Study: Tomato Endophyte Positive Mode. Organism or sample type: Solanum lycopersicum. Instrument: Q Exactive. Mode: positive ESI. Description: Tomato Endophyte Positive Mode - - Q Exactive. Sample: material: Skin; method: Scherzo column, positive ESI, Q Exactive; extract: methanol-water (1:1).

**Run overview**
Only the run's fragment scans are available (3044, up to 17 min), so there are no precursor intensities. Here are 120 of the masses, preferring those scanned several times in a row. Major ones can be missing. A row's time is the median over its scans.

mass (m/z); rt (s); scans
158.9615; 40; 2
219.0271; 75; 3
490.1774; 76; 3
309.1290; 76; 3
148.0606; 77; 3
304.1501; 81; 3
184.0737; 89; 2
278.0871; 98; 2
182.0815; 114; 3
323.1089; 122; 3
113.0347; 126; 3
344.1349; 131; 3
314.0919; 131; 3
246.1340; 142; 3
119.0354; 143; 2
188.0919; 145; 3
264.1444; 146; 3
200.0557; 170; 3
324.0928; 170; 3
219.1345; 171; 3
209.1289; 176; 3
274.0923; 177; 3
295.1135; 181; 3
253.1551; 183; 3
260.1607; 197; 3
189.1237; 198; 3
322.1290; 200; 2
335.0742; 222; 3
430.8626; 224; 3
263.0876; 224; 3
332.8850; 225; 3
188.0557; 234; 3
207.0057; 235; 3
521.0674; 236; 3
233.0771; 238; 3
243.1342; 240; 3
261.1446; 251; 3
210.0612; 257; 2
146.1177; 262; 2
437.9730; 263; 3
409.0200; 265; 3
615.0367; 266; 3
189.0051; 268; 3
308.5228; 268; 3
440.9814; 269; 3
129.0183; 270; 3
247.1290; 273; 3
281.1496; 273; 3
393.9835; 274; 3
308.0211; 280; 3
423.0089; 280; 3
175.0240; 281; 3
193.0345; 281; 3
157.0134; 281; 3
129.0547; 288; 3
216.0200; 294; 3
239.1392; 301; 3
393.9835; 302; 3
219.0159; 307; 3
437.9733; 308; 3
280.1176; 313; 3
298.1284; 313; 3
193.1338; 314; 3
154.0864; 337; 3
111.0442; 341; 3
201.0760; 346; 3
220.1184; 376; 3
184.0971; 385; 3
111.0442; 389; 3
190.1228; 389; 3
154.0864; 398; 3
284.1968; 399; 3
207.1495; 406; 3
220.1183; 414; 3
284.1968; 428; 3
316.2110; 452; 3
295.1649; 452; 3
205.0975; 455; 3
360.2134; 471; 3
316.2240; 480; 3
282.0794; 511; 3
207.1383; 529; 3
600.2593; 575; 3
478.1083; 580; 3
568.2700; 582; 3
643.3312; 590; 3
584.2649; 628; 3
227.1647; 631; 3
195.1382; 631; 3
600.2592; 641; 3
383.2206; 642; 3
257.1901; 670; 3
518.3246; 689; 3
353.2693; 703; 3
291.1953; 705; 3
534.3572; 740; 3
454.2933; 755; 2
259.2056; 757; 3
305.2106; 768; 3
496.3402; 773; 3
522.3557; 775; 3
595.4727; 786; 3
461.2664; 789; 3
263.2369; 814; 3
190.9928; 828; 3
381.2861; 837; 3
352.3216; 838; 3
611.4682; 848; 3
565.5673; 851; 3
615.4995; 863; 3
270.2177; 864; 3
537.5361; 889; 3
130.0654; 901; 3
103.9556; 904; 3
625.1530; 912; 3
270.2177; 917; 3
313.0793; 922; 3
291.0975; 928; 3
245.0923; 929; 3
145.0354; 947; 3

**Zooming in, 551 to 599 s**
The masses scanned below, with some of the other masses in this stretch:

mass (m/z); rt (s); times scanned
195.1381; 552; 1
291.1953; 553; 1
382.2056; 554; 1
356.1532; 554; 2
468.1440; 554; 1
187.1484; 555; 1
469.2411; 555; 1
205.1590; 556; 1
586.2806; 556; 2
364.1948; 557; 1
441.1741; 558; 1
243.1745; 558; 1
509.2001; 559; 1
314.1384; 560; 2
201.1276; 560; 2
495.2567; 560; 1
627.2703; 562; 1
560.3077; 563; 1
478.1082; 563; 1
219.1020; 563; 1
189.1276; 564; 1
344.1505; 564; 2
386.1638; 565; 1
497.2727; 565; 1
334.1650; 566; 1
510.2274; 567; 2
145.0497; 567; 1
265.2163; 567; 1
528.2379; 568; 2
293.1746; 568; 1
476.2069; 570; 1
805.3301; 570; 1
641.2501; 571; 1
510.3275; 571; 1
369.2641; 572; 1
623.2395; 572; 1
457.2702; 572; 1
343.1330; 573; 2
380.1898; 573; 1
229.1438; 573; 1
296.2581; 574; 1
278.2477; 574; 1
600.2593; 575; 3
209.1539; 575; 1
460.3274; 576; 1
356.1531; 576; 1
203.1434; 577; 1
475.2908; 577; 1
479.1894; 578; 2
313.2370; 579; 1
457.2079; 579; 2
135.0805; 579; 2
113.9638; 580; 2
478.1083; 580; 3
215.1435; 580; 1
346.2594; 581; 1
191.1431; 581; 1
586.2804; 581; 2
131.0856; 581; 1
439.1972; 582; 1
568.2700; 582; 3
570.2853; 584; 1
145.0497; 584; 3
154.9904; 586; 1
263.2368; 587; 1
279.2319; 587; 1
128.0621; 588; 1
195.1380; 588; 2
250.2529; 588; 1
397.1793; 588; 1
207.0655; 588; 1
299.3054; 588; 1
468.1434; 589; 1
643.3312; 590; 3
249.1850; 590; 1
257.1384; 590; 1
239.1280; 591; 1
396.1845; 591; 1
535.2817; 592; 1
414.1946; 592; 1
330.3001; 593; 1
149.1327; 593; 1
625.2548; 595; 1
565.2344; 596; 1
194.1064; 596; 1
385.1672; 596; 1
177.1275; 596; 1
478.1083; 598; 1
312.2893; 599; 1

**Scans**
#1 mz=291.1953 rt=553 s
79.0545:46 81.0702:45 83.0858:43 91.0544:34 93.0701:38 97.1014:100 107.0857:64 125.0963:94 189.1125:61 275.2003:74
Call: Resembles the [M+H]+ spectrum of FA 18:4;O (m/z 293.2111); the precursor differs by -H2. That gives C18H26O3 ([M+H]+). Treat the relationship as a lead only.
Peaks: 79.0545 C6H7+ | 81.0702 C6H9+ | 83.0858 C6H11+ | 91.0544 C7H7+ | 93.0701 C7H9+ | 97.1014 C7H13+ | 107.0857 C8H11+ | 125.0963 C8H13O+

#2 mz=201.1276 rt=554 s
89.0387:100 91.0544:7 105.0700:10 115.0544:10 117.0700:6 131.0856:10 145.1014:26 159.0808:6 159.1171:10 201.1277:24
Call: The ion is C14H17O+. Confidence 1.00.
Chance of each structure for C14H18O2 [M+H-H2O]+: tetradeca-4,12-dien-8,10-diyne-1,7-diol, CC=CC#CC#CC(O)CC=CCCCO, p=11% | something else, p=89%
Peaks: 89.0387 C7H5+ | 91.0544 C7H7+ | 105.0700 C8H9+ (loss of C6H8O) | 115.0544 C9H7+ (loss of C5H10O) | 117.0700 C9H9+ (loss of C5H8O) | 131.0856 C10H11+ (loss of C4H6O) | 145.1014 C11H13+ (loss of C3H4O) | 159.0808 C11H11O+ (loss of C3H6) | 159.1171 C12H15+ (loss of C2H2O) | 201.1277 C14H17O+ (precursor)

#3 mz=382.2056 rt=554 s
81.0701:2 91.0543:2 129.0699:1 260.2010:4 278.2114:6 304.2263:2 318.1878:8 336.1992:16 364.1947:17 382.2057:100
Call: Tentative composition C20H32NO4S+. Confidence 0.70.
Peaks: 81.0701 C6H9+ | 91.0543 C7H7+ | 129.0699 C10H9+ | 260.2010 C17H26NO+ | 278.2114 C17H28NO2+ | 304.2263 C19H30NO2+ (loss of CH2O2S) | 318.1878 C19H28NOS+ (loss of CH2O2 + H2O) | 336.1992 C19H30NO2S+ (loss of CH2O2) | 364.1947 C20H30NO3S+ (loss of H2O) | 382.2057 C20H32NO4S+ (precursor)

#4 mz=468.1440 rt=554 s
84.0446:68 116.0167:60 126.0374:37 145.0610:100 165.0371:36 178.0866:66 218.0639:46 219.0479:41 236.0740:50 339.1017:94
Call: C20H26N3O8S+; most likely C20H25N3O8S as [M+H]+. No structure assigned. Confidence 0.97. Likely class: Carboxylic acids and derivatives.
Peaks: 84.0446 C4H6NO+ | 116.0167 C4H6NOS+ | 126.0374 C6H8NS+ | 145.0610 C5H9N2O3+ | 165.0371 C9H9OS+ | 178.0866 C10H12NO2+ | 218.0639 C12H12NOS+ | 219.0479 C12H11O2S+ | 236.0740 C12H14NO2S+ | 339.1017 C15H19N2O5S+

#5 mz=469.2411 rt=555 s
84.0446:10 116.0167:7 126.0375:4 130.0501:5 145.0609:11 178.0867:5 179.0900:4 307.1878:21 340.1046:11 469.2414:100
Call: The ion is C22H38NaO9+. A better scan would help confirm this.

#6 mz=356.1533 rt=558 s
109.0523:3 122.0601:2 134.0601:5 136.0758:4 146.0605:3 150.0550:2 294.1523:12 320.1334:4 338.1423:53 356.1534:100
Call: Mass differences fit H2O to 338.1423. Formula candidates: C17H26NO5S+, score 0.89. If right, neutral C17H25NO5S, [M+H]+. If C17H26NO5S+: fragments: 338.1423 C17H24NO4S+, 320.1334 C17H22NO3S+, 294.1523 C16H24NO2S+, 150.0550 C8H8NO2+, 146.0605 C9H8NO+, 136.0758 C8H10NO+, 134.0601 C8H8NO+, 122.0601 C7H8NO+.

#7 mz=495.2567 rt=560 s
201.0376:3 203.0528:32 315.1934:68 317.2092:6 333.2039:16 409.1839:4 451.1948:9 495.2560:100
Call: C24H40NaO9+; most likely C24H40O9 as [M+Na]+. No structure assigned. Confidence 0.94.
Peaks: 201.0376 C6H10NaO6+ | 203.0528 C6H12NaO6+ | 315.1934 C18H28NaO3+ | 317.2092 C18H30NaO3+ | 333.2039 C18H30NaO4+ | 409.1839 C19H30NaO8+ (loss of C5H10O) | 451.1948 C21H32NaO9+ (loss of C3H8) | 495.2560 C24H40NaO9+ (precursor)

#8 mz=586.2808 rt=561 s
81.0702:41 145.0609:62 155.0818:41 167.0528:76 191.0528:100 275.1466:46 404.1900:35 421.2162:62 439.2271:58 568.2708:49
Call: Mass differences fit H2O to 568.2708. By mass alone: 155.0818 C7H11N2O2+, 145.0609 C5H9N2O3+, 81.0702 C6H9+. Formula candidates: C27H44N3O9S+, score 0.26.

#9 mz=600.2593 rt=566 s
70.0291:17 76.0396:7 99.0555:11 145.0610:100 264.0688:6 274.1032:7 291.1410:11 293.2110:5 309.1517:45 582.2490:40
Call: Tentative composition C27H42N3O10S+. Confidence 0.68.
Peaks: 70.0291 C3H4NO+ | 76.0396 C2H6NO2+ | 99.0555 C4H7N2O+ | 145.0610 C5H9N2O3+ | 274.1032 C10H16N3O6+ | 291.1410 C17H23O2S+ | 293.2110 C18H29O3+ | 309.1517 C17H25O3S+ | 582.2490 C27H40N3O9S+ (loss of H2O)

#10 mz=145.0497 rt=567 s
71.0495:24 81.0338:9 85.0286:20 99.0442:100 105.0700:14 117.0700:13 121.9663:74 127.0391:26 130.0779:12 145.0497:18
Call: The ion is C6H9O4+. A better scan would help confirm this. Confidence 0.98.
Peaks: 71.0495 C4H7O+ (loss of C2H2O3) | 81.0338 C5H5O+ (loss of CH2O2 + H2O) | 85.0286 C4H5O2+ (loss of C2H4O2) | 99.0442 C5H7O2+ (loss of CH2O2) | 127.0391 C6H7O3+ (loss of H2O) | 145.0497 C6H9O4+ (precursor)

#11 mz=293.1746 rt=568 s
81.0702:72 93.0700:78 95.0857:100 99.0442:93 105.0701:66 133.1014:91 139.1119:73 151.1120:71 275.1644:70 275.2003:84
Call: The ion is C17H25O4+. Confidence 0.99.
Peaks: 81.0702 C6H9+ | 93.0700 C7H9+ | 95.0857 C7H11+ | 99.0442 C5H7O2+ | 105.0701 C8H9+ | 133.1014 C10H13+ | 139.1119 C9H15O+ | 151.1120 C10H15O+ | 275.1644 C17H23O3+ (loss of H2O)

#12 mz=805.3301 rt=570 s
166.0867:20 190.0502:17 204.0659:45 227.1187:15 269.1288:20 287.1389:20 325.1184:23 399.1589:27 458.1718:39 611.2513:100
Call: C41H48N4O13, [M+H]+: Ep-PxB-5 or an isomer (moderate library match). [nH]1c(C=O)c(C)c(CCOC2OC(CO)C(O)C(O)C2O)c1Cc1[nH]c2c(c1C)C(=O)C(C(=O)OC)C2c1[nH]c(C=C2NC(=O)C(C=C)=C2C)c(C)c1CCC(=O)O.
Peaks: 166.0867 C9H12NO2+ | 190.0502 C10H8NO3+ | 204.0659 C11H10NO3+ | 227.1187 C14H15N2O+ | 269.1288 C16H17N2O2+ | 287.1389 C16H19N2O3+ | 325.1184 C18H17N2O4+ | 399.1589 C26H23O4+ | 458.1718 C26H24N3O5+

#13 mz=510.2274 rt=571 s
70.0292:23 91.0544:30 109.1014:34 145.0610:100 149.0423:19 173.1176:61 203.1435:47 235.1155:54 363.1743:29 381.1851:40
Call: Mass differences fit C5H7NO3 to 381.1851. By mass alone: 173.1176 C9H17O3+, 145.0610 C5H9N2O3+, 109.1014 C8H13+, 91.0544 C7H7+, 70.0292 C3H4NO+. Possible markers: 91.0544 (benzyl or tropylium). Formula candidates: C24H36N3O7S+, score 0.13.

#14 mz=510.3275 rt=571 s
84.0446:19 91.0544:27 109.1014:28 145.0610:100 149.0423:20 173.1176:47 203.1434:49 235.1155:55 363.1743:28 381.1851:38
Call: The ion is C24H48NO10+. A better scan would help confirm this.

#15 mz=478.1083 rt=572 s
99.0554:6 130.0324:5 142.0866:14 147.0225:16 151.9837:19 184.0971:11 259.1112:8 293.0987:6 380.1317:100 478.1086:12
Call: Mass differences fit H3PO4 to 380.1317. By mass alone: 142.0866 C7H12NO2+, 99.0554 C4H7N2O+.

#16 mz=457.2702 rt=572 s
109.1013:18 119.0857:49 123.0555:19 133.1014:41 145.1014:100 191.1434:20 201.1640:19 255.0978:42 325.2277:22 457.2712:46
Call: Tentative composition C26H37N2O5+. Confidence 0.77.
Peaks: 109.1013 C8H13+ | 119.0857 C9H11+ | 123.0555 C6H7N2O+ | 133.1014 C10H13+ | 145.1014 C11H13+ | 191.1434 C13H19O+ | 201.1640 C15H21+ | 255.0978 C11H15N2O5+ | 325.2277 C21H29N2O+ | 457.2712 C26H37N2O5+ (precursor)

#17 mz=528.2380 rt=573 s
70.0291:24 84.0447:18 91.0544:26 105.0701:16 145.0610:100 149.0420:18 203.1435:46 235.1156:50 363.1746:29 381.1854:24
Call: By mass alone: 145.0610 C5H9N2O3+, 105.0701 C8H9+, 91.0544 C7H7+, 84.0447 C4H6NO+, 70.0291 C3H4NO+. Possible markers: 91.0544 (benzyl or tropylium), 84.0447 (glutamate or glutamine fragment). Formula candidates: C24H38N3O8S+, score 0.14.

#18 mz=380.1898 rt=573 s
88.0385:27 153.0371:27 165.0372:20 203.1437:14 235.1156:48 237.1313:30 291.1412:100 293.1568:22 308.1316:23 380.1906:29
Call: C20H30NO4S+; most likely C20H29NO4S as [M+H]+. No structure assigned. Confidence 0.82.
Peaks: 88.0385 C3H6NO2+ | 153.0371 C8H9OS+ | 165.0372 C9H9OS+ | 203.1437 C14H19O+ | 235.1156 C14H19OS+ | 237.1313 C14H21OS+ | 291.1412 C17H23O2S+ (loss of C3H7NO2) | 293.1568 C17H25O2S+ (loss of C3H5NO2) | 308.1316 C16H22NO3S+ (loss of C4H8O) | 380.1906 C20H30NO4S+ (precursor)

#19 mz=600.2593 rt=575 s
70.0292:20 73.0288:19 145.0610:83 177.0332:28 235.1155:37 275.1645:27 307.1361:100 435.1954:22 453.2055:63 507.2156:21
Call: Tentative composition C27H42N3O10S+. Confidence 0.71.
Peaks: 70.0292 C3H4NO+ | 73.0288 C3H5O2+ | 145.0610 C5H9N2O3+ | 235.1155 C14H19OS+ | 275.1645 C17H23O3+ | 307.1361 C17H23O3S+ | 435.1954 C22H31N2O5S+ | 453.2055 C22H33N2O6S+ | 507.2156 C25H35N2O7S+ (loss of C2H7NO3)

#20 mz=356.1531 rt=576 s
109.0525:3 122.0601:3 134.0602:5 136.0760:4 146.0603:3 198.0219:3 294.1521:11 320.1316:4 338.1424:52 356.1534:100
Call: Mass differences fit H2O to 338.1424. Formula candidates: C17H26NO5S+, score 0.89. If right, neutral C17H25NO5S, [M+H]+. If C17H26NO5S+: assigned product ions: 338.1424 C17H24NO4S+, 320.1316 C17H22NO3S+, 294.1521 C16H24NO2S+, 198.0219 C8H8NO3S+, 146.0603 C9H8NO+, 136.0760 C8H10NO+, 134.0602 C8H8NO+, 122.0601 C7H8NO+.

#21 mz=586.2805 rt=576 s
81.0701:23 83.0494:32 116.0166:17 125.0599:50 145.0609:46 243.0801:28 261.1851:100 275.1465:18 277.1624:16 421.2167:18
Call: By mass alone: 145.0609 C5H9N2O3+, 125.0599 C7H9O2+, 83.0494 C5H7O+, 81.0701 C6H9+. Formula candidates: C27H44N3O9S+, score 0.13.

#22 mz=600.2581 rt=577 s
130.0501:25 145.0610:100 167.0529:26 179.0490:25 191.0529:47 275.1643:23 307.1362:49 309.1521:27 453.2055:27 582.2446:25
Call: C27H42N3O10S+; most likely C27H41N3O10S as [M+H]+. No structure assigned. Confidence 0.71.
Peaks: 130.0501 C5H8NO3+ | 145.0610 C5H9N2O3+ | 167.0529 C9H11OS+ | 191.0529 C11H11OS+ | 275.1643 C17H23O3+ | 307.1362 C17H23O3S+ | 309.1521 C17H25O3S+ | 453.2055 C22H33N2O6S+

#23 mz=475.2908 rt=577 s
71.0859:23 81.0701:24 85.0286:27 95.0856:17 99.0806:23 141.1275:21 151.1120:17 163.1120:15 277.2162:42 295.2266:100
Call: Tentative composition C24H43O9+. Confidence 0.76.
Peaks: 71.0859 C5H11+ | 81.0701 C6H9+ | 85.0286 C4H5O2+ | 95.0856 C7H11+ | 99.0806 C6H11O+ | 141.1275 C9H17O+ | 151.1120 C10H15O+ | 163.1120 C11H15O+ | 277.2162 C18H29O2+ | 295.2266 C18H31O3+

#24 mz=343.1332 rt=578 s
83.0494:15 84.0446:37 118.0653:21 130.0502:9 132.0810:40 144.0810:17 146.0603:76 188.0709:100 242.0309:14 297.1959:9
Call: By mass alone: 144.0810 C10H10N+, 132.0810 C9H10N+, 130.0502 C5H8NO3+, 118.0653 C8H8N+, 84.0446 C4H6NO+, 83.0494 C5H7O+. Possible markers: 84.0446 (glutamate or glutamine fragment).

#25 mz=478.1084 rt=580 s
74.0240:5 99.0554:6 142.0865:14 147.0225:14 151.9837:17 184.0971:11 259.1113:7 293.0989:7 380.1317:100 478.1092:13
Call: Mass differences fit H3PO4 to 380.1317. By mass alone: 142.0865 C7H12NO2+, 99.0554 C4H7N2O+.

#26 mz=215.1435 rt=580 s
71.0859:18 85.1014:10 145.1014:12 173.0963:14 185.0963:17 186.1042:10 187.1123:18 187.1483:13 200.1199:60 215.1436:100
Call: The ion is C15H19O+. Confidence 0.99.
Peaks: 71.0859 C5H11+ | 85.1014 C6H13+ | 145.1014 C11H13+ (loss of C4H6O) | 173.0963 C12H13O+ (loss of C3H6) | 185.0963 C13H13O+ (loss of C2H6) | 186.1042 C13H14O+• | 187.1123 C13H15O+ (loss of C2H4) | 187.1483 C14H19+ (loss of CO) | 200.1199 C14H16O+• | 215.1436 C15H19O+ (precursor)

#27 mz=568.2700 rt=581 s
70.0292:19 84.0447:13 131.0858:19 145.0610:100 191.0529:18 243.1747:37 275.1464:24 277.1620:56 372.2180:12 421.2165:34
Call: By mass alone: 145.0610 C5H9N2O3+, 131.0858 C10H11+, 84.0447 C4H6NO+, 70.0292 C3H4NO+. Formula candidates: C27H42N3O8S+, score 0.22.

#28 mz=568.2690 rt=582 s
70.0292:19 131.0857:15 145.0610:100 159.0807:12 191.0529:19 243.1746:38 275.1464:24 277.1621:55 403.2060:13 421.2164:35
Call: By mass alone: 145.0610 C5H9N2O3+, 131.0857 C10H11+, 70.0292 C3H4NO+. Formula candidates: C27H42N3O8S+, score 0.26.

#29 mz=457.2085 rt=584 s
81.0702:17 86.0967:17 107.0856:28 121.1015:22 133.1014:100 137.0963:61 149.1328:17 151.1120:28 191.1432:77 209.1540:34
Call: Mass differences fit C12H20O10 to 133.1014. By mass alone: 151.1120 C10H15O+, 149.1328 C11H17+, 137.0963 C9H13O+, 133.1014 C10H13+, 121.1015 C9H13+, 107.0856 C8H11+, 86.0967 C5H12N+, 81.0702 C6H9+. Possible markers: 86.0967 (leucine or isoleucine immonium). Formula candidates: C23H29N4O6+, score 0.38.

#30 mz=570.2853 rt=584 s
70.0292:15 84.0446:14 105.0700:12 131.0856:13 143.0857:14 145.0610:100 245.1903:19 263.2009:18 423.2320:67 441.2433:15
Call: The ion is C27H44N3O8S+. Confidence 0.91. Likely class: Carboxylic acids and derivatives.
Peaks: 70.0292 C3H4NO+ | 84.0446 C4H6NO+ | 105.0700 C8H9+ | 131.0856 C10H11+ | 143.0857 C11H11+ | 145.0610 C5H9N2O3+ | 245.1903 C17H25O+ | 263.2009 C17H27O2+ | 423.2320 C22H35N2O4S+ | 441.2433 C22H37N2O5S+

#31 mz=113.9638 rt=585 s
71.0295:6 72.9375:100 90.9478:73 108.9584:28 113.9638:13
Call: Likely iron adduct ion: FeC2H4NO+. Confidence 0.97.

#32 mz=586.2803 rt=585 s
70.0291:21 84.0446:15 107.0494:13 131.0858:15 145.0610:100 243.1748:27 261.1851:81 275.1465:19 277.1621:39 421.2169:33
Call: Tentative composition C27H44N3O9S+. Confidence 0.50.
Peaks: 70.0291 C3H4NO+ | 84.0446 C4H6NO+ | 107.0494 C7H7O+ | 131.0858 C10H11+ | 145.0610 C5H9N2O3+ | 243.1748 C17H23O+ | 261.1851 C17H25O2+ | 275.1465 C17H23OS+ | 277.1621 C17H25OS+

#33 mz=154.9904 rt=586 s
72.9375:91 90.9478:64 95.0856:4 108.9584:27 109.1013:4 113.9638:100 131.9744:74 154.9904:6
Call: Reads as inorganic or metal-containing ion. Confidence 0.80.

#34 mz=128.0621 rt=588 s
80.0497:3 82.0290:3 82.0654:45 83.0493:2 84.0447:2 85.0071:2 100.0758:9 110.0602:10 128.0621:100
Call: No annotation.

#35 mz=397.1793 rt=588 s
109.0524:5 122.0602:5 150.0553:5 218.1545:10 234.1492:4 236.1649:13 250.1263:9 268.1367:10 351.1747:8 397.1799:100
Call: Mass differences fit CH2O2 to 351.1747, C5H7NO3 to 268.1367. Formula candidates: C19H29N2O5S+, score 0.72. If right, neutral C19H28N2O5S, [M+H]+. If C19H29N2O5S+: assigned product ions: 351.1747 C18H27N2O3S+, 268.1367 C14H22NO2S+, 250.1263 C14H20NOS+, 236.1649 C14H22NO2+, 234.1492 C14H20NO2+, 218.1545 C14H20NO+, 150.0553 C8H8NO2+, 122.0602 C7H8NO+.

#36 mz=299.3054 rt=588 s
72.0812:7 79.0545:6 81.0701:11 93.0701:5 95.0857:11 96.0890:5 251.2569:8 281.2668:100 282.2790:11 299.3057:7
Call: C18H39N2O+; most likely C18H38N2O as [M+H]+. No structure assigned. Much of the strong signal is not assigned to this ion.

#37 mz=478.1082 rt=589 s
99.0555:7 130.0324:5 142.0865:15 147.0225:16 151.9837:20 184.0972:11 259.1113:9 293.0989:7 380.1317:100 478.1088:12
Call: Mass differences fit H3PO4 to 380.1317. By mass alone: 142.0865 C7H12NO2+, 99.0555 C4H7N2O+.

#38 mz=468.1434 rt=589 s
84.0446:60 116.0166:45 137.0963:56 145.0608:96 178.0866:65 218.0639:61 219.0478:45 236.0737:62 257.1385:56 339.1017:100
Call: C20H26N3O8S+; most likely C20H25N3O8S as [M+H]+. No structure assigned. Confidence 0.96. Likely class: Carboxylic acids and derivatives.
Peaks: 84.0446 C4H6NO+ | 116.0166 C4H6NOS+ | 137.0963 C9H13O+ | 145.0608 C5H9N2O3+ | 178.0866 C10H12NO2+ | 218.0639 C12H12NOS+ | 219.0478 C12H11O2S+ | 236.0737 C12H14NO2S+ | 257.1385 C13H21O5+ | 339.1017 C15H19N2O5S+

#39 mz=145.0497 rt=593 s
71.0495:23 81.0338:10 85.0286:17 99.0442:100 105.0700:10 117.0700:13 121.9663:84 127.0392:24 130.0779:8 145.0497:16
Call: The ion is C6H9O4+. A better scan would help confirm this. Confidence 0.98.
Peaks: 71.0495 C4H7O+ (loss of C2H2O3) | 81.0338 C5H5O+ (loss of CH2O2 + H2O) | 85.0286 C4H5O2+ (loss of C2H4O2) | 99.0442 C5H7O2+ (loss of CH2O2) | 127.0392 C6H7O3+ (loss of H2O) | 145.0497 C6H9O4+ (precursor)

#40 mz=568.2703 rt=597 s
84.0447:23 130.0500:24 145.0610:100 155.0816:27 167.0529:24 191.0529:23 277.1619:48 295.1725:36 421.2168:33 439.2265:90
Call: Mass differences fit C5H7NO3 to 439.2265. By mass alone: 145.0610 C5H9N2O3+, 130.0500 C5H8NO3+, 84.0447 C4H6NO+. Possible markers: 84.0447 (glutamate or glutamine fragment).

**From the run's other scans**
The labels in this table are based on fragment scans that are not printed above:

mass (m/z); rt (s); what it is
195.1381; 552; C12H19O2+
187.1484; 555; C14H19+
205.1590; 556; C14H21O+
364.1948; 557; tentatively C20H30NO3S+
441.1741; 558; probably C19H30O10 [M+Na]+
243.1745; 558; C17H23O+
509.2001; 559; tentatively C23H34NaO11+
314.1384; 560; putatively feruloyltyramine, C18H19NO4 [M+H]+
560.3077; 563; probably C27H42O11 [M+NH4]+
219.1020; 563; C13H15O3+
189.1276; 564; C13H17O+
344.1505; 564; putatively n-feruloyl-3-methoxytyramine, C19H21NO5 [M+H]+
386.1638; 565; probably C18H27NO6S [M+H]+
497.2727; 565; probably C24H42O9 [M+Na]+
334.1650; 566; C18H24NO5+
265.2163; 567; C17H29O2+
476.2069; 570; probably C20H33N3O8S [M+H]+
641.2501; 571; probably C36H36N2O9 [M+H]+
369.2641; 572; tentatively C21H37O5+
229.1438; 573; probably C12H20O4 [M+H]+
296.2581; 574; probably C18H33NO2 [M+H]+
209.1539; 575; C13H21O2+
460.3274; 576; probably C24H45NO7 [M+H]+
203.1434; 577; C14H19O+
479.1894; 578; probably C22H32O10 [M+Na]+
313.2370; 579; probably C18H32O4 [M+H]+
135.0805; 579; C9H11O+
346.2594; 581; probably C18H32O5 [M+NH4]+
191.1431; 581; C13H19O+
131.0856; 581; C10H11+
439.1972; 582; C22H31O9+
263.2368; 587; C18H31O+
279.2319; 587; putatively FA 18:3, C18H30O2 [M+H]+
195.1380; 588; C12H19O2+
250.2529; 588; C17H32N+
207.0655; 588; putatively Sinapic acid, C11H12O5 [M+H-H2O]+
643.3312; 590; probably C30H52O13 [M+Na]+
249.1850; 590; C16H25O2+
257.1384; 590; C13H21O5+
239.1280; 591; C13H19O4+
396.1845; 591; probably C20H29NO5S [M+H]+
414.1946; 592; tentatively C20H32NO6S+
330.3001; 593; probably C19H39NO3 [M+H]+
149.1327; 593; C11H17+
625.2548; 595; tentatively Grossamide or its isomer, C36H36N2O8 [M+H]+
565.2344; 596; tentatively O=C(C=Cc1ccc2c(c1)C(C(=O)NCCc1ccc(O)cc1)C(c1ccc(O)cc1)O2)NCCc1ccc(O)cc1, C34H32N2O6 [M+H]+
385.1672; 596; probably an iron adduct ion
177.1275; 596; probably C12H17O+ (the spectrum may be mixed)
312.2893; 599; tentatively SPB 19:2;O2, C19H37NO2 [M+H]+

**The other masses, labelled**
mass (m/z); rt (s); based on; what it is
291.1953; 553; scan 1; probably C18H26O3 [M+H]+
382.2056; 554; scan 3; tentatively C20H32NO4S+
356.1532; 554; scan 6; no label
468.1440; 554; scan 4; probably C20H25N3O8S [M+H]+
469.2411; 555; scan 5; probably C22H38NaO9+
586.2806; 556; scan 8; no label
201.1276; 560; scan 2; C14H17O+
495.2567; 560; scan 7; probably C24H40O9 [M+Na]+
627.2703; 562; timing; probably [2M+H]+ of the molecule that gives 314.1384 (putatively feruloyltyramine)
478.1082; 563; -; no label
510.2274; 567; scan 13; no label
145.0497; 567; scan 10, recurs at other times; probably C6H9O4+ (perhaps background, or a peak's tail)
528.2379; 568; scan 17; no label
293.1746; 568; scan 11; C17H25O4+
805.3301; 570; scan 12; tentatively Ep-PxB-5 or an isomer, C41H48N4O13 [M+H]+
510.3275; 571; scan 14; probably C24H48NO10+
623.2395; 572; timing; probably [M+H-H2O]+ of the molecule that gives 641.2501 (C36H36N2O9)
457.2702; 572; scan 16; tentatively C26H37N2O5+
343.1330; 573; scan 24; no label
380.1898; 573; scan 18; probably C20H29NO4S [M+H]+
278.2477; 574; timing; probably [M+H-H2O]+ of the molecule that gives 296.2581 (C18H33NO2)
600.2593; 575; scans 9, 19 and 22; probably C27H41N3O10S [M+H]+
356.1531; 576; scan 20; no label
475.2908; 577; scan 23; tentatively C24H43O9+
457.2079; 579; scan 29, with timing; probably [M+H]+ of the molecule that gives 479.1894 (C22H32O10)
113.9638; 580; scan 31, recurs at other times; probably an iron adduct ion (perhaps background, or a peak's tail)
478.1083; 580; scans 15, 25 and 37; no label
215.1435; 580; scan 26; C15H19O+
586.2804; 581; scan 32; tentatively C27H44N3O9S+
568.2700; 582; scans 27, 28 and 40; no label
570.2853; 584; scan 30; C27H44N3O8S+
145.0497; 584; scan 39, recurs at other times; probably C6H9O4+ (perhaps background, or a peak's tail)
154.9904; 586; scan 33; probably an inorganic or metal-containing ion
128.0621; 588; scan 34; no label
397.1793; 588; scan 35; no label
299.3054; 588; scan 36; probably C18H38N2O [M+H]+ (the spectrum may be mixed)
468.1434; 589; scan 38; probably C20H25N3O8S [M+H]+
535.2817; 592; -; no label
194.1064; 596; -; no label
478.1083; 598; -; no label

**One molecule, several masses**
- At 560 s, 2 masses probably come from one molecule, putatively feruloyltyramine (C18H19NO4): 314.1384 [M+H]+ and 627.2703 [2M+H]+.
- At 571 s, 2 masses probably come from one molecule, C36H36N2O9: 641.2501 [M+H]+ and 623.2395 [M+H-H2O]+.
- At 574 s, 2 masses probably come from one molecule, C18H33NO2: 296.2581 [M+H]+ and 278.2477 [M+H-H2O]+.
- At 578 s, 2 masses probably come from one molecule, C22H32O10: 479.1894 [M+Na]+ and 457.2079 [M+H]+.